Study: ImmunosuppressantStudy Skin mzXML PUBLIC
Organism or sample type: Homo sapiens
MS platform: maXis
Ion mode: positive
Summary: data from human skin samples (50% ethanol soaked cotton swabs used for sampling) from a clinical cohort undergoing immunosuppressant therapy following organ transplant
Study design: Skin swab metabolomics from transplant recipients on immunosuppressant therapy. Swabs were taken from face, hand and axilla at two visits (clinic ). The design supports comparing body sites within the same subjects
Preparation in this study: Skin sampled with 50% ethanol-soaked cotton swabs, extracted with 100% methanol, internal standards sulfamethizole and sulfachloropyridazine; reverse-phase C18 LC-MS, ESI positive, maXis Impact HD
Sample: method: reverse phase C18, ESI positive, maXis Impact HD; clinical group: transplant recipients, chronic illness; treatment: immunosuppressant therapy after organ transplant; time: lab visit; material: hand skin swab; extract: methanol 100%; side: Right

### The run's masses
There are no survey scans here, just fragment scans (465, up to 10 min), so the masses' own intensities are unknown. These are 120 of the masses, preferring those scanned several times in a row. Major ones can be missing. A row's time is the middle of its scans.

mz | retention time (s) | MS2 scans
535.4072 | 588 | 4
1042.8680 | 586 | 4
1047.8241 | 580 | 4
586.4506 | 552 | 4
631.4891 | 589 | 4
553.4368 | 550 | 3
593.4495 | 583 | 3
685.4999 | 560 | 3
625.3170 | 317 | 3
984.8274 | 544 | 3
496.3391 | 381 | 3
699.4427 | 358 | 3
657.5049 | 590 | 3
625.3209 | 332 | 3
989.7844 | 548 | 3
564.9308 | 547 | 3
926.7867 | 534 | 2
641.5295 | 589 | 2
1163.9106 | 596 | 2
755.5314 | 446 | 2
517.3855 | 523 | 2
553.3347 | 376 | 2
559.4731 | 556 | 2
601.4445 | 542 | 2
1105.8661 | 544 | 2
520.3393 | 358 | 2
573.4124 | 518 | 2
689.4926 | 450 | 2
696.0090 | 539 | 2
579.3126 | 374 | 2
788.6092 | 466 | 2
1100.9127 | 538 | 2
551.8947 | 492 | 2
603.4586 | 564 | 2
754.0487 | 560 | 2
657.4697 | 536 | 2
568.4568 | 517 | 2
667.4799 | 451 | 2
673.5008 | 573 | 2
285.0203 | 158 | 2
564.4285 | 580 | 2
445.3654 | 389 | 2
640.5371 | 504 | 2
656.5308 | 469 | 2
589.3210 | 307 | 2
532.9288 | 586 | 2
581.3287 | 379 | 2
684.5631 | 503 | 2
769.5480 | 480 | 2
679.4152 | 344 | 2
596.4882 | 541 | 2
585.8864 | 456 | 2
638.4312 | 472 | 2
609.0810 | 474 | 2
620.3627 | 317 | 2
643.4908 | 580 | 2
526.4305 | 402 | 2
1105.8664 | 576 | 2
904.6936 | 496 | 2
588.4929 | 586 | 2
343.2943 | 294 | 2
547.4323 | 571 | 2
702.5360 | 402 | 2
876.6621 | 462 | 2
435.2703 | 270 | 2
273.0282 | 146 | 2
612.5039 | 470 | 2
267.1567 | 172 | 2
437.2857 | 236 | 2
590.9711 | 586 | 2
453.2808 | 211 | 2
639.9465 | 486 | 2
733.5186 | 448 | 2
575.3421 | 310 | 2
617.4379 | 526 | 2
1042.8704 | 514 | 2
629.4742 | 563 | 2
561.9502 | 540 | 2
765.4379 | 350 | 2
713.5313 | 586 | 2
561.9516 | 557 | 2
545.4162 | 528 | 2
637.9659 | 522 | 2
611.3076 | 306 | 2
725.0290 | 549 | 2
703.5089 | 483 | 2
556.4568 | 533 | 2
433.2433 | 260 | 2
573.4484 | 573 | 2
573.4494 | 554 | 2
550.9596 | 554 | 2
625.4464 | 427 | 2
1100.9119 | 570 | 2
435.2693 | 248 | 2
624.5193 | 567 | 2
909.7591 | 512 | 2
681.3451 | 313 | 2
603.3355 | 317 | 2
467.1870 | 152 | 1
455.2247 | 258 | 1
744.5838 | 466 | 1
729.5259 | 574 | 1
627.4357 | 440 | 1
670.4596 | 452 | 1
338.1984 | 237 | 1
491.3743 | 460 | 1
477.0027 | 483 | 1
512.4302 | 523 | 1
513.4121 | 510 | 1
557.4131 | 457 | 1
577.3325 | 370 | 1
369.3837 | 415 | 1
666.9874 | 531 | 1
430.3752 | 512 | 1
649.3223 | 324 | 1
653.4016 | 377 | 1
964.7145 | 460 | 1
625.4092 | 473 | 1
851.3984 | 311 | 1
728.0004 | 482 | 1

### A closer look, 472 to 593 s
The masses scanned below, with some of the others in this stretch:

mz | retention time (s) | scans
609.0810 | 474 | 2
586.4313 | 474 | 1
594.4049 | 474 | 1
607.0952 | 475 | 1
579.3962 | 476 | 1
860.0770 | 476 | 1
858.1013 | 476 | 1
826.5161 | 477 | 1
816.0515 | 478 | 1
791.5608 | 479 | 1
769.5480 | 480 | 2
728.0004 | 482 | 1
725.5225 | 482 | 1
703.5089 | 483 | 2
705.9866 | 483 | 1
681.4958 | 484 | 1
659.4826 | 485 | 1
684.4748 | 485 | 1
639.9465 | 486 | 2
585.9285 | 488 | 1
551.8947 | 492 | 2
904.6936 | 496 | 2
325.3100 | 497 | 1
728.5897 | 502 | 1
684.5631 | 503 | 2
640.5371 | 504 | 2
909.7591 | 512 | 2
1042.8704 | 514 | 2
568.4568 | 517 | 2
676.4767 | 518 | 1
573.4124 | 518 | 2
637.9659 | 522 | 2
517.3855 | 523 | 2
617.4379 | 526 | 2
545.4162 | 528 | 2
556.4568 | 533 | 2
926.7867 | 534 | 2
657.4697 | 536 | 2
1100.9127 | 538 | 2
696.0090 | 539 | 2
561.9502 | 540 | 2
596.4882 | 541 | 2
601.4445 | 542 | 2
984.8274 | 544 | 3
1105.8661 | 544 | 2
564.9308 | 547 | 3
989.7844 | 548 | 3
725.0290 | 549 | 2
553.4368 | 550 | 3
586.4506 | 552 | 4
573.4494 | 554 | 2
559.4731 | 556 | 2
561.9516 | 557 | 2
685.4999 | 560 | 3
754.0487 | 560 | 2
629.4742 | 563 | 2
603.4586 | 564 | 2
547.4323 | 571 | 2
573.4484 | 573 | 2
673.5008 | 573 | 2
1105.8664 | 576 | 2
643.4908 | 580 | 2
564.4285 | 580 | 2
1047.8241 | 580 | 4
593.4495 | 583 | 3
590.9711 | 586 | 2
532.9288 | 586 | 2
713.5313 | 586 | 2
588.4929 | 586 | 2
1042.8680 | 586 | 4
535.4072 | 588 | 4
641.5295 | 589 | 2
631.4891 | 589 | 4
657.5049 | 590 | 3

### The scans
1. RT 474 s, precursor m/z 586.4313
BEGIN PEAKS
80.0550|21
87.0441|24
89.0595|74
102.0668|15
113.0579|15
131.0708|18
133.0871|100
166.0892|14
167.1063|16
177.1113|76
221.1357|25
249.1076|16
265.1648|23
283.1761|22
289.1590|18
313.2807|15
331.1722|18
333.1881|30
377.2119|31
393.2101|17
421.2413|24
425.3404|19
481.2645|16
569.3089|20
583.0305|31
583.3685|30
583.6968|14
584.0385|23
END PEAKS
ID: Ion formula probably C32H60NO8+.

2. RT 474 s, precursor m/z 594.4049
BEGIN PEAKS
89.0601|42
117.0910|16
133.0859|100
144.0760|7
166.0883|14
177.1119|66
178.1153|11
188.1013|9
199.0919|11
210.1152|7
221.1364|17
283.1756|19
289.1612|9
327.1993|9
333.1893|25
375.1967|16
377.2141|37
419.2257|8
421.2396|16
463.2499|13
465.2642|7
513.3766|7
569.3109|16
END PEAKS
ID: Fragments with one fitting formula: 144.0760 C5H10N3O2+, 89.0601 C4H9O2+. Possible markers: 89.0601 (polyethylene glycol unit).

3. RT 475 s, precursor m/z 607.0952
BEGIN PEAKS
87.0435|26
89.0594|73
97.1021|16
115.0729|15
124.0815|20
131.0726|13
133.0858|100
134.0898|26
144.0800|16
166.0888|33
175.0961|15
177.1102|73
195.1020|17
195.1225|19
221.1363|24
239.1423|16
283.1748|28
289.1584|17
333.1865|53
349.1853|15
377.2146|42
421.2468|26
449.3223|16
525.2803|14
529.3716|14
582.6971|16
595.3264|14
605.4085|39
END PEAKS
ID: Fragments with one fitting formula: 97.1021 C7H13+, 89.0594 C4H9O2+, 87.0435 C4H7O2+. Possible markers: 89.0594 (polyethylene glycol unit).

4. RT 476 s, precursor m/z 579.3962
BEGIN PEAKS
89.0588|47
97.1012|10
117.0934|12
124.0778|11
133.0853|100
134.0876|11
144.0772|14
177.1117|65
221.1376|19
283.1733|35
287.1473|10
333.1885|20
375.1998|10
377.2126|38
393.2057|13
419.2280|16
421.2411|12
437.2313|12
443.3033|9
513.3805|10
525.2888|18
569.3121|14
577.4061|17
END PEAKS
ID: Fragments with one fitting formula: 97.1012 C7H13+, 89.0588 C4H9O2+. Possible markers: 89.0588 (polyethylene glycol unit).

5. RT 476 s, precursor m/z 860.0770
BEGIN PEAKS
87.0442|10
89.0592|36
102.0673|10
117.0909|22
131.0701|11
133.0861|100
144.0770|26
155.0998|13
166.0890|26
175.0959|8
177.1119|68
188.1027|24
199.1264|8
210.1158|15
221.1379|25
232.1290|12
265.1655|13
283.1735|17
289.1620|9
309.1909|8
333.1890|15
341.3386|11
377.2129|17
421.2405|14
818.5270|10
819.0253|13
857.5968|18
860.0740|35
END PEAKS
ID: Fragments with one fitting formula: 89.0592 C4H9O2+, 87.0442 C4H7O2+. Possible markers: 89.0592 (polyethylene glycol unit).

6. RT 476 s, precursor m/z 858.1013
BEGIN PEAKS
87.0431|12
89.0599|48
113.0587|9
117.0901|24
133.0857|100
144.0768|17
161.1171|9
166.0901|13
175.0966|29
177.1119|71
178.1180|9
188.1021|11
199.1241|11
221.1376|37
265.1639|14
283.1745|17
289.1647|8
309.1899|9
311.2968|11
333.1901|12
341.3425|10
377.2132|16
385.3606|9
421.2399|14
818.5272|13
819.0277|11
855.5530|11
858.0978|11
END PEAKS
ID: Fragments with one fitting formula: 89.0599 C4H9O2+, 87.0431 C4H7O2+. Possible markers: 89.0599 (polyethylene glycol unit).

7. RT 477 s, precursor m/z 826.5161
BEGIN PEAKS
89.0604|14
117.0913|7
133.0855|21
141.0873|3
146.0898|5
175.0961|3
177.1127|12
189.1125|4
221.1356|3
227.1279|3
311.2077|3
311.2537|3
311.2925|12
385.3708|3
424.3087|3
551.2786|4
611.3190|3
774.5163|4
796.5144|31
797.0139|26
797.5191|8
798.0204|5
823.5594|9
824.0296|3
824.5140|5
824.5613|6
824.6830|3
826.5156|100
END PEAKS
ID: Fragments with one fitting formula: 117.0913 C6H13O2+, 89.0604 C4H9O2+. Possible markers: 89.0604 (polyethylene glycol unit).

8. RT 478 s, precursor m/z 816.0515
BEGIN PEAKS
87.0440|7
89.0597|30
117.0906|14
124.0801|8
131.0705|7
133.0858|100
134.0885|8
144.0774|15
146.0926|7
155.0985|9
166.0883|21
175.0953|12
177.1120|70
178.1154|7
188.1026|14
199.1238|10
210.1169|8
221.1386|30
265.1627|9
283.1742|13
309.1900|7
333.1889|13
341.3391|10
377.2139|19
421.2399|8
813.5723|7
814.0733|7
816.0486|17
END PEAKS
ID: Fragments with one fitting formula: 89.0597 C4H9O2+, 87.0440 C4H7O2+. Possible markers: 89.0597 (polyethylene glycol unit).

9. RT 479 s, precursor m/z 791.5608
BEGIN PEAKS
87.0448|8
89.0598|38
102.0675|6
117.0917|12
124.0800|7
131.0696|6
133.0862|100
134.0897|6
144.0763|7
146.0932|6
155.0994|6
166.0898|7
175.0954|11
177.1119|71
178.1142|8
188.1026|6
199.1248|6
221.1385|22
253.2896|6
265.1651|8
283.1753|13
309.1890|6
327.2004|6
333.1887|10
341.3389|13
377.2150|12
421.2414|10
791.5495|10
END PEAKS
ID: Fragments with one fitting formula: 144.0763 C5H10N3O2+, 117.0917 C6H13O2+, 89.0598 C4H9O2+, 87.0448 C4H7O2+. Possible markers: 89.0598 (polyethylene glycol unit).

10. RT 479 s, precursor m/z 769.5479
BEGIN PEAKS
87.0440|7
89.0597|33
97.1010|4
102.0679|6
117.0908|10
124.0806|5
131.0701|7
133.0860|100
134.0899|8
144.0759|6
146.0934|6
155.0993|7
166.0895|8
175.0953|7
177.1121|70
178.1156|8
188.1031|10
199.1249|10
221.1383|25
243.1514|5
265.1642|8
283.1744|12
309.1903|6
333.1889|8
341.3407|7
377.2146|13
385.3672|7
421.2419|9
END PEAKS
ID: Fragments with one fitting formula: 144.0759 C5H10N3O2+, 89.0597 C4H9O2+, 87.0440 C4H7O2+. Possible markers: 89.0597 (polyethylene glycol unit).

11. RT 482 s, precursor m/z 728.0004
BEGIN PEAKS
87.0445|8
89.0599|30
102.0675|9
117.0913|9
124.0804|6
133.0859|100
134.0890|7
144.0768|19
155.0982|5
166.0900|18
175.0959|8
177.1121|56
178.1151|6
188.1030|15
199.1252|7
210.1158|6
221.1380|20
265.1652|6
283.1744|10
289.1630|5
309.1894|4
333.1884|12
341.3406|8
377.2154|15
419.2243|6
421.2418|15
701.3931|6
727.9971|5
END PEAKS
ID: Fragments with one fitting formula: 89.0599 C4H9O2+, 87.0445 C4H7O2+. Possible markers: 89.0599 (polyethylene glycol unit).

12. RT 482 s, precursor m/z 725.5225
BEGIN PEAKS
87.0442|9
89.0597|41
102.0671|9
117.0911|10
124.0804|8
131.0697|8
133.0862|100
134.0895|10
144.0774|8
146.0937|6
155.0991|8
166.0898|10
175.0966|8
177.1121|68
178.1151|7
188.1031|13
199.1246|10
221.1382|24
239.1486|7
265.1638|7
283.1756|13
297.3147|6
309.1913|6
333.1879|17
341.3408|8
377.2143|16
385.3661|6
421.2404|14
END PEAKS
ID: Fragments with one fitting formula: 89.0597 C4H9O2+, 87.0442 C4H7O2+. Possible markers: 89.0597 (polyethylene glycol unit).

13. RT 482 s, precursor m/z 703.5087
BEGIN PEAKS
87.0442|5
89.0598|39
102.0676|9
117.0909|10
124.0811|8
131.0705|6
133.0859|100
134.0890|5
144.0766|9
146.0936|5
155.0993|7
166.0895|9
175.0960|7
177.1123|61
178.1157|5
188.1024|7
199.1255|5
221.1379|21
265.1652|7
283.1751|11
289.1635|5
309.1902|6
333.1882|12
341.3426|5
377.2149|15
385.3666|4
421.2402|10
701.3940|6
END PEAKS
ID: Fragments with one fitting formula: 89.0598 C4H9O2+, 87.0442 C4H7O2+. Possible markers: 89.0598 (polyethylene glycol unit).

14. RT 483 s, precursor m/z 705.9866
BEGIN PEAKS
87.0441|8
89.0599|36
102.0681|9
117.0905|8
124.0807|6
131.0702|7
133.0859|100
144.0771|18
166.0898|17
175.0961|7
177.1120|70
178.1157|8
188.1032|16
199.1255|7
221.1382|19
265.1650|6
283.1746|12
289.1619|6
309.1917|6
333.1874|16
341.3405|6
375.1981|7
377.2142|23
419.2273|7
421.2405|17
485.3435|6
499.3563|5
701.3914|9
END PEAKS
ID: Fragments with one fitting formula: 89.0599 C4H9O2+, 87.0441 C4H7O2+. Possible markers: 89.0599 (polyethylene glycol unit).

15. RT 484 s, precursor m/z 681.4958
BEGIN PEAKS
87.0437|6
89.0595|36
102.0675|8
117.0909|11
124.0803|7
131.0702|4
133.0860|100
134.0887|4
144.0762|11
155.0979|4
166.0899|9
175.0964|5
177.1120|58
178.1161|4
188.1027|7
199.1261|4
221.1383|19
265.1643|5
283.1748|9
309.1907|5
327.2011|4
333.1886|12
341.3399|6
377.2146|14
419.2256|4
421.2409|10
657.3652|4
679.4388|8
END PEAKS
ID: Fragments with one fitting formula: 144.0762 C5H10N3O2+, 89.0595 C4H9O2+, 87.0437 C4H7O2+. Possible markers: 89.0595 (polyethylene glycol unit).

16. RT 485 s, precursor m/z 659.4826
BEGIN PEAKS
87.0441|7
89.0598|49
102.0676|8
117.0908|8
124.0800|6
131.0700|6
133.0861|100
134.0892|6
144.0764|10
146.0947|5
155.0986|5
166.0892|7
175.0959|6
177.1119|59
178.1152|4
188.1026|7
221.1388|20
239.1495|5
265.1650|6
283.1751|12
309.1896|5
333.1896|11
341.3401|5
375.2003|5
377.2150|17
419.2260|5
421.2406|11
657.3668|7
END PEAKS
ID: Fragments with one fitting formula: 144.0764 C5H10N3O2+, 89.0598 C4H9O2+, 87.0441 C4H7O2+. Possible markers: 89.0598 (polyethylene glycol unit).

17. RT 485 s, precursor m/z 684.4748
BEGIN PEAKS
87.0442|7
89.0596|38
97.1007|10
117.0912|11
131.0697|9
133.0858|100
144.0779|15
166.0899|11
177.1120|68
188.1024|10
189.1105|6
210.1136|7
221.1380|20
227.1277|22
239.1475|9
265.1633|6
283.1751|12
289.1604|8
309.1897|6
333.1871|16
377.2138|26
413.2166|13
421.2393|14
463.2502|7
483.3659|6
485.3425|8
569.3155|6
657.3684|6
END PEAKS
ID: Fragments with one fitting formula: 97.1007 C7H13+, 89.0596 C4H9O2+, 87.0442 C4H7O2+. Possible markers: 89.0596 (polyethylene glycol unit).

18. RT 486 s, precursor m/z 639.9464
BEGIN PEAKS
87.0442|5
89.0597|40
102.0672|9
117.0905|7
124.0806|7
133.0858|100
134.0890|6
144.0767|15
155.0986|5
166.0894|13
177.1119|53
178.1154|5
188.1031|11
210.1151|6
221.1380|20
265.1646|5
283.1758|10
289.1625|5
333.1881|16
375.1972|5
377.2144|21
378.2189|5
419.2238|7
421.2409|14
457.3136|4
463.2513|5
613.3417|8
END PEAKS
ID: Fragments with one fitting formula: 89.0597 C4H9O2+, 87.0442 C4H7O2+. Possible markers: 89.0597 (polyethylene glycol unit).

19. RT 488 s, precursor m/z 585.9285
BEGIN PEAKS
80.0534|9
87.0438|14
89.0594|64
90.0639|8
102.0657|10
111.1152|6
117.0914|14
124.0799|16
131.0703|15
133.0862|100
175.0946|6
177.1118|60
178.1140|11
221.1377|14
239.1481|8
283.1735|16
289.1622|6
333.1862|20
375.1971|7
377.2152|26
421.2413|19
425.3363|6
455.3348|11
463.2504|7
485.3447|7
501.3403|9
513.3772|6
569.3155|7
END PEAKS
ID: Fragments with one fitting formula: 117.0914 C6H13O2+, 102.0657 C3H8N3O+, 89.0594 C4H9O2+, 87.0438 C4H7O2+. Possible markers: 89.0594 (polyethylene glycol unit).

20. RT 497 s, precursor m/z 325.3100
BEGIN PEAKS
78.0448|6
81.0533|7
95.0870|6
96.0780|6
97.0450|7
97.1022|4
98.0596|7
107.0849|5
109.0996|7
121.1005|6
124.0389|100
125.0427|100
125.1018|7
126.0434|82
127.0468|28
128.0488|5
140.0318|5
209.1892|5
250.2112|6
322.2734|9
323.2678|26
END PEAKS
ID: Fragments with one fitting formula: 121.1005 C9H13+, 107.0849 C8H11+.

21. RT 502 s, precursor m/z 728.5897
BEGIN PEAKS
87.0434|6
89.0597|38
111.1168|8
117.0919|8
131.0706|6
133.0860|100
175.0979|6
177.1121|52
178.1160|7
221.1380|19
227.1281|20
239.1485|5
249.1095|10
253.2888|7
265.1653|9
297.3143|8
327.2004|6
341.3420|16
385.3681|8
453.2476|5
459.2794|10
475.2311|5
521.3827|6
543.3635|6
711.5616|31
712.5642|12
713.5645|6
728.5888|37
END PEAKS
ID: [M+NH4]+ of C38H78O11; a weak lead is CCCCCCCCCCCCCCCCCCOCCOCCOCCOCCOCCOCCOCCOCCOCCOCCO or something close to it. (p = 0.52). Class: Organooxygen compounds.
Fragment ions: 87.0434 C4H7O2+ | 111.1168 C8H15+ | 117.0919 C6H13O2+ | 131.0706 C6H11O3+ | 227.1281 C12H19O4+ | 239.1485 C10H23O6+ | 253.2888 C18H37+ | 265.1653 C12H25O6+ | 297.3143 C20H41O+ | 327.2004 C14H31O8+ | 341.3420 C22H45O2+ | 385.3681 C24H49O3+ | 459.2794 C20H43O11+ | 711.5616 C38H79O11+ (NH3 lost) | 728.5888 precursor
Chance of each structure for C38H78O11 [M+NH4]+: CCCCCCCCCCCCCCCCCCOCCOCCOCCOCCOCCOCCOCCOCCOCCOCCO (0.38) | none of these (0.62)

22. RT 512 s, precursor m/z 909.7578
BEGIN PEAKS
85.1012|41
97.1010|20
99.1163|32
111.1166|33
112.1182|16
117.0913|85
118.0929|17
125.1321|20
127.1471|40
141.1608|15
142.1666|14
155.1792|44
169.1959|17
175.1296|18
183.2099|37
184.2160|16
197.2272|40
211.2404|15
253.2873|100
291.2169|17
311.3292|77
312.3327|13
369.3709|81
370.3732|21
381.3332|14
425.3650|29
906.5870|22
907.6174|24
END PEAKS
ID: Fragments with one fitting formula: 169.1959 C12H25+, 155.1792 C11H23+, 125.1321 C9H17+, 117.0913 C6H13O2+, 111.1166 C8H15+, 99.1163 C7H15+, 97.1010 C7H13+, 85.1012 C6H13+.

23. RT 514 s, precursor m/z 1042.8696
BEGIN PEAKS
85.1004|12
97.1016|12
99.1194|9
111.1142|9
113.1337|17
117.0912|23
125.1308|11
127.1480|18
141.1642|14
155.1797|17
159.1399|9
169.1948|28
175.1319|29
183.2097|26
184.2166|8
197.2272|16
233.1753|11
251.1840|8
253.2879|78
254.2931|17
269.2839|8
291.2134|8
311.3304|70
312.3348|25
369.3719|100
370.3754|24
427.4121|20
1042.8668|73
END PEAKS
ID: Likely formula C57H116O14 ([M+NH4]+, ion C57H120NO14+). (p = 0.77).
Fragment ions: 85.1004 C6H13+ | 97.1016 C7H13+ | 117.0912 C6H13O2+ | 127.1480 C9H19+ | 141.1642 C10H21+ | 155.1797 C11H23+ | 169.1948 C12H25+ | 175.1319 C9H19O3+ | 183.2097 C13H27+ | 197.2272 C14H29+ | 233.1753 C12H25O4+ | 251.1840 C12H27O5+ | 253.2879 C18H37+ | 269.2839 C18H37O+ | 311.3304 C21H43O+ | 369.3719 C24H49O2+ | 427.4121 C27H55O3+ | 1042.8668 precursor
Chance of each structure for C57H116O14 [M+NH4]+: CCCCCCCCCCCCCCCCCCOCC(C)OCC(C)OCC(C)OCC(C)OCC(C)OCC(C)OCC(C)OCC(C)OCC(C)OCC(C)OCC(C)OCC(C)OCC(C)O (in silico) (0.13) | CCCCCCCCCCCCCCCCCCOC(C)COC(C)COC(C)COC(C)COC(C)COC(C)COC(C)COC(C)COC(C)COC(C)COC(C)COC(C)COC(C)CO (in silico) (0.03) | none of these (0.84)

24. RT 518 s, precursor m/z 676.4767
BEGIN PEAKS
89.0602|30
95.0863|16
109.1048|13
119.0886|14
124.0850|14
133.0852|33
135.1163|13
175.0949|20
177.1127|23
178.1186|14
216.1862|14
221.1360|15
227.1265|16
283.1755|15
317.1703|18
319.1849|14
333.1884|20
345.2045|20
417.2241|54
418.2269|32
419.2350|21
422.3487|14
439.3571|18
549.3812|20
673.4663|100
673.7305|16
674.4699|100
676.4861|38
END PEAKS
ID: Fragments with one fitting formula: 135.1163 C10H15+, 95.0863 C7H11+, 89.0602 C4H9O2+. Possible markers: 89.0602 (polyethylene glycol unit).

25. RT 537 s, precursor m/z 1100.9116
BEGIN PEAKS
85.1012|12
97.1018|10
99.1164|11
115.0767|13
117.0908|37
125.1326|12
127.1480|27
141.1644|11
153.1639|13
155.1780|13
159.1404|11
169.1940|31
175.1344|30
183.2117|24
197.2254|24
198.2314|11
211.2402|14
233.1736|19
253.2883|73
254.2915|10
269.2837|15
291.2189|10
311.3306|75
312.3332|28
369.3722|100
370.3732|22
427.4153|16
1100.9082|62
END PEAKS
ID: Likely formula C60H122O15 ([M+NH4]+, ion C60H126NO15+). (p = 0.80).
Fragment ions: 85.1012 C6H13+ | 97.1018 C7H13+ | 99.1164 C7H15+ | 117.0908 C6H13O2+ | 125.1326 C9H17+ | 127.1480 C9H19+ | 141.1644 C10H21+ | 153.1639 C11H21+ | 183.2117 C13H27+ | 197.2254 C14H29+ | 233.1736 C12H25O4+ | 253.2883 C18H37+ | 269.2837 C18H37O+ | 311.3306 C21H43O+ | 369.3722 C24H49O2+ | 427.4153 C27H55O3+ | 1100.9082 precursor
Chance of each structure for C60H122O15 [M+NH4]+: CCCCCCCCCCCCCCCCCCOCC(C)OCC(C)OCC(C)OCC(C)OCC(C)OCC(C)OCC(C)OCC(C)OCC(C)OCC(C)OCC(C)OCC(C)OCC(C)OCC(C)O (in silico) (0.13) | CCCCCCCCCCCCCCCCCCOC(C)COC(C)COC(C)COC(C)COC(C)COC(C)COC(C)COC(C)COC(C)COC(C)COC(C)COC(C)COC(C)COC(C)CO (in silico) (0.04) | none of these (0.83)

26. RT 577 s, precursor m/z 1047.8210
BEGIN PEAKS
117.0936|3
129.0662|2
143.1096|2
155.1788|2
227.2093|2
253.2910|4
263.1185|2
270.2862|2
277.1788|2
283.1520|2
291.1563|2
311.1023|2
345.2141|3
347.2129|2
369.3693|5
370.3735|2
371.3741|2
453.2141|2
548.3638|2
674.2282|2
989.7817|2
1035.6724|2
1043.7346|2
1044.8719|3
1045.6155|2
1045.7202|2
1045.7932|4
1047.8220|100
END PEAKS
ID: Ion formula probably C57H116NaO14+. Another ion of the same compound would help confirm this.

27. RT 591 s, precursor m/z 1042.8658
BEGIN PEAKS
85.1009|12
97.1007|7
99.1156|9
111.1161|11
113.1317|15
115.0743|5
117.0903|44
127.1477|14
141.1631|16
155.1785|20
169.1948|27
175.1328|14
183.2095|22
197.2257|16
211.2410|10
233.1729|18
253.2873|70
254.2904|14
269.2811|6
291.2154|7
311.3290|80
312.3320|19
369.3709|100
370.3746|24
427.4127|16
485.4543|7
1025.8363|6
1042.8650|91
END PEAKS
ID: Likely formula C57H116O14 ([M+NH4]+, ion C57H120NO14+). (p = 0.78).
Fragment ions: 85.1009 C6H13+ | 97.1007 C7H13+ | 111.1161 C8H15+ | 113.1317 C8H17+ | 117.0903 C6H13O2+ | 127.1477 C9H19+ | 141.1631 C10H21+ | 155.1785 C11H23+ | 169.1948 C12H25+ | 175.1328 C9H19O3+ | 197.2257 C14H29+ | 211.2410 C15H31+ | 291.2154 C15H31O5+ | 311.3290 C21H43O+ | 369.3709 C24H49O2+ | 427.4127 C27H55O3+ | 485.4543 C30H61O4+ | 1042.8650 precursor
Chance of each structure for C57H116O14 [M+NH4]+: CCCCCCCCCCCCCCCCCCOCC(C)OCC(C)OCC(C)OCC(C)OCC(C)OCC(C)OCC(C)OCC(C)OCC(C)OCC(C)OCC(C)OCC(C)OCC(C)O (in silico) (0.13) | CCCCCCCCCCCCCCCCCCOC(C)COC(C)COC(C)COC(C)COC(C)COC(C)COC(C)COC(C)COC(C)COC(C)COC(C)COC(C)COC(C)CO (in silico) (0.03) | none of these (0.84)

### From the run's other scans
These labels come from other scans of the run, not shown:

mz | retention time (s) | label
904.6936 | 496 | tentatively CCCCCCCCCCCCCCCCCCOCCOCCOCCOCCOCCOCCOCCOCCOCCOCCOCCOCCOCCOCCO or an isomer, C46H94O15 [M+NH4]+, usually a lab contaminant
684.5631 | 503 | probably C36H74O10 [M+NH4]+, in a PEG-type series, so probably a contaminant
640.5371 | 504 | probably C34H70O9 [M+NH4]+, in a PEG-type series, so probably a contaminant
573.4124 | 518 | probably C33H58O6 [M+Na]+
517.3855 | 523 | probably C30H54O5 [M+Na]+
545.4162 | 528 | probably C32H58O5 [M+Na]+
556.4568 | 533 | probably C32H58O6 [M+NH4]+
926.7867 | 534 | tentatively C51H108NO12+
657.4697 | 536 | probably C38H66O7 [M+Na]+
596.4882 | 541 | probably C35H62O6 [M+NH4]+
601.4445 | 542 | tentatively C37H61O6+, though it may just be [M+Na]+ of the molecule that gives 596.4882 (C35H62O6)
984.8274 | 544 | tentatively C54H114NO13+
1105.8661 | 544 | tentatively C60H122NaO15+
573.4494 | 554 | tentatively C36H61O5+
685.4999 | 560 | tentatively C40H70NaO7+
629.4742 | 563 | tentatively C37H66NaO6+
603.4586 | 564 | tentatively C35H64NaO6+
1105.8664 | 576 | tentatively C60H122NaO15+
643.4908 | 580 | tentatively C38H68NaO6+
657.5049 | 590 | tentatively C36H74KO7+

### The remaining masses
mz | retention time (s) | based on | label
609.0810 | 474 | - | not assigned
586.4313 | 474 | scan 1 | tentatively C32H60NO8+
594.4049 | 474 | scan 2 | not assigned
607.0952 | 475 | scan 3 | not assigned
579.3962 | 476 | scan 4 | not assigned
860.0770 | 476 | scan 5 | not assigned
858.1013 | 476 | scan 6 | not assigned
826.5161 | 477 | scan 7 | not assigned
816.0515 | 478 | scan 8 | not assigned
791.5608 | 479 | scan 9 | not assigned
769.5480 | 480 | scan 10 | not assigned
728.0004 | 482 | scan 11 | not assigned
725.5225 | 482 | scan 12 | not assigned
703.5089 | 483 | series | probably an ethoxylated polymer, one of a series 44.026 Da apart in neutral mass
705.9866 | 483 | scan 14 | not assigned
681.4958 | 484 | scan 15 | not assigned
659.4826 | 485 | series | probably an ethoxylated polymer, one of a series 44.026 Da apart in neutral mass
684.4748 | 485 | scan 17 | not assigned
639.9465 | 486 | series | probably an ethoxylated polymer, one of a series 44.026 Da apart in neutral mass
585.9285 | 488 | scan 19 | not assigned
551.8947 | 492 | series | probably an ethoxylated polymer, one of a series 44.026 Da apart in neutral mass
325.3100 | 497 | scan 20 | not assigned
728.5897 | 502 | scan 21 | tentatively CCCCCCCCCCCCCCCCCCOCCOCCOCCOCCOCCOCCOCCOCCOCCOCCO or an isomer, C38H78O11 [M+NH4]+, usually a lab contaminant
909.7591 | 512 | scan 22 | not assigned
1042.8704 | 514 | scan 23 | probably C57H116O14 [M+NH4]+
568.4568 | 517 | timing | probably [M+NH4]+ of the molecule that gives 573.4124 (C33H58O6)
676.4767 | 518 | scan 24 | not assigned
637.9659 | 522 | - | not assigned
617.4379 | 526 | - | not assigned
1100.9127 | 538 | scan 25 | probably C60H122O15 [M+NH4]+
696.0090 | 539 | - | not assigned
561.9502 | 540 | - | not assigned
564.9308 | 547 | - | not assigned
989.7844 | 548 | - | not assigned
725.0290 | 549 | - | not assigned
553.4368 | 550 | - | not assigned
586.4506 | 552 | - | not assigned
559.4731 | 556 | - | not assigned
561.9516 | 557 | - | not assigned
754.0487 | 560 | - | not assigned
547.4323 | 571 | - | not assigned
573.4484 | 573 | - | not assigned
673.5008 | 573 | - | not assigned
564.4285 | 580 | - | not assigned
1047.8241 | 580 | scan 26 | tentatively C57H116NaO14+
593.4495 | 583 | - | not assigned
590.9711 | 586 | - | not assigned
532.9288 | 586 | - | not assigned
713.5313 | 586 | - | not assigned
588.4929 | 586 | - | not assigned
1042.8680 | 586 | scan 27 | probably C57H116O14 [M+NH4]+
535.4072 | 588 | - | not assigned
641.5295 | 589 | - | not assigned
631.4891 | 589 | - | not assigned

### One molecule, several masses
- At 518 s, 2 masses probably come from one molecule, C33H58O6: 573.4124 [M+Na]+ and 568.4568 [M+NH4]+.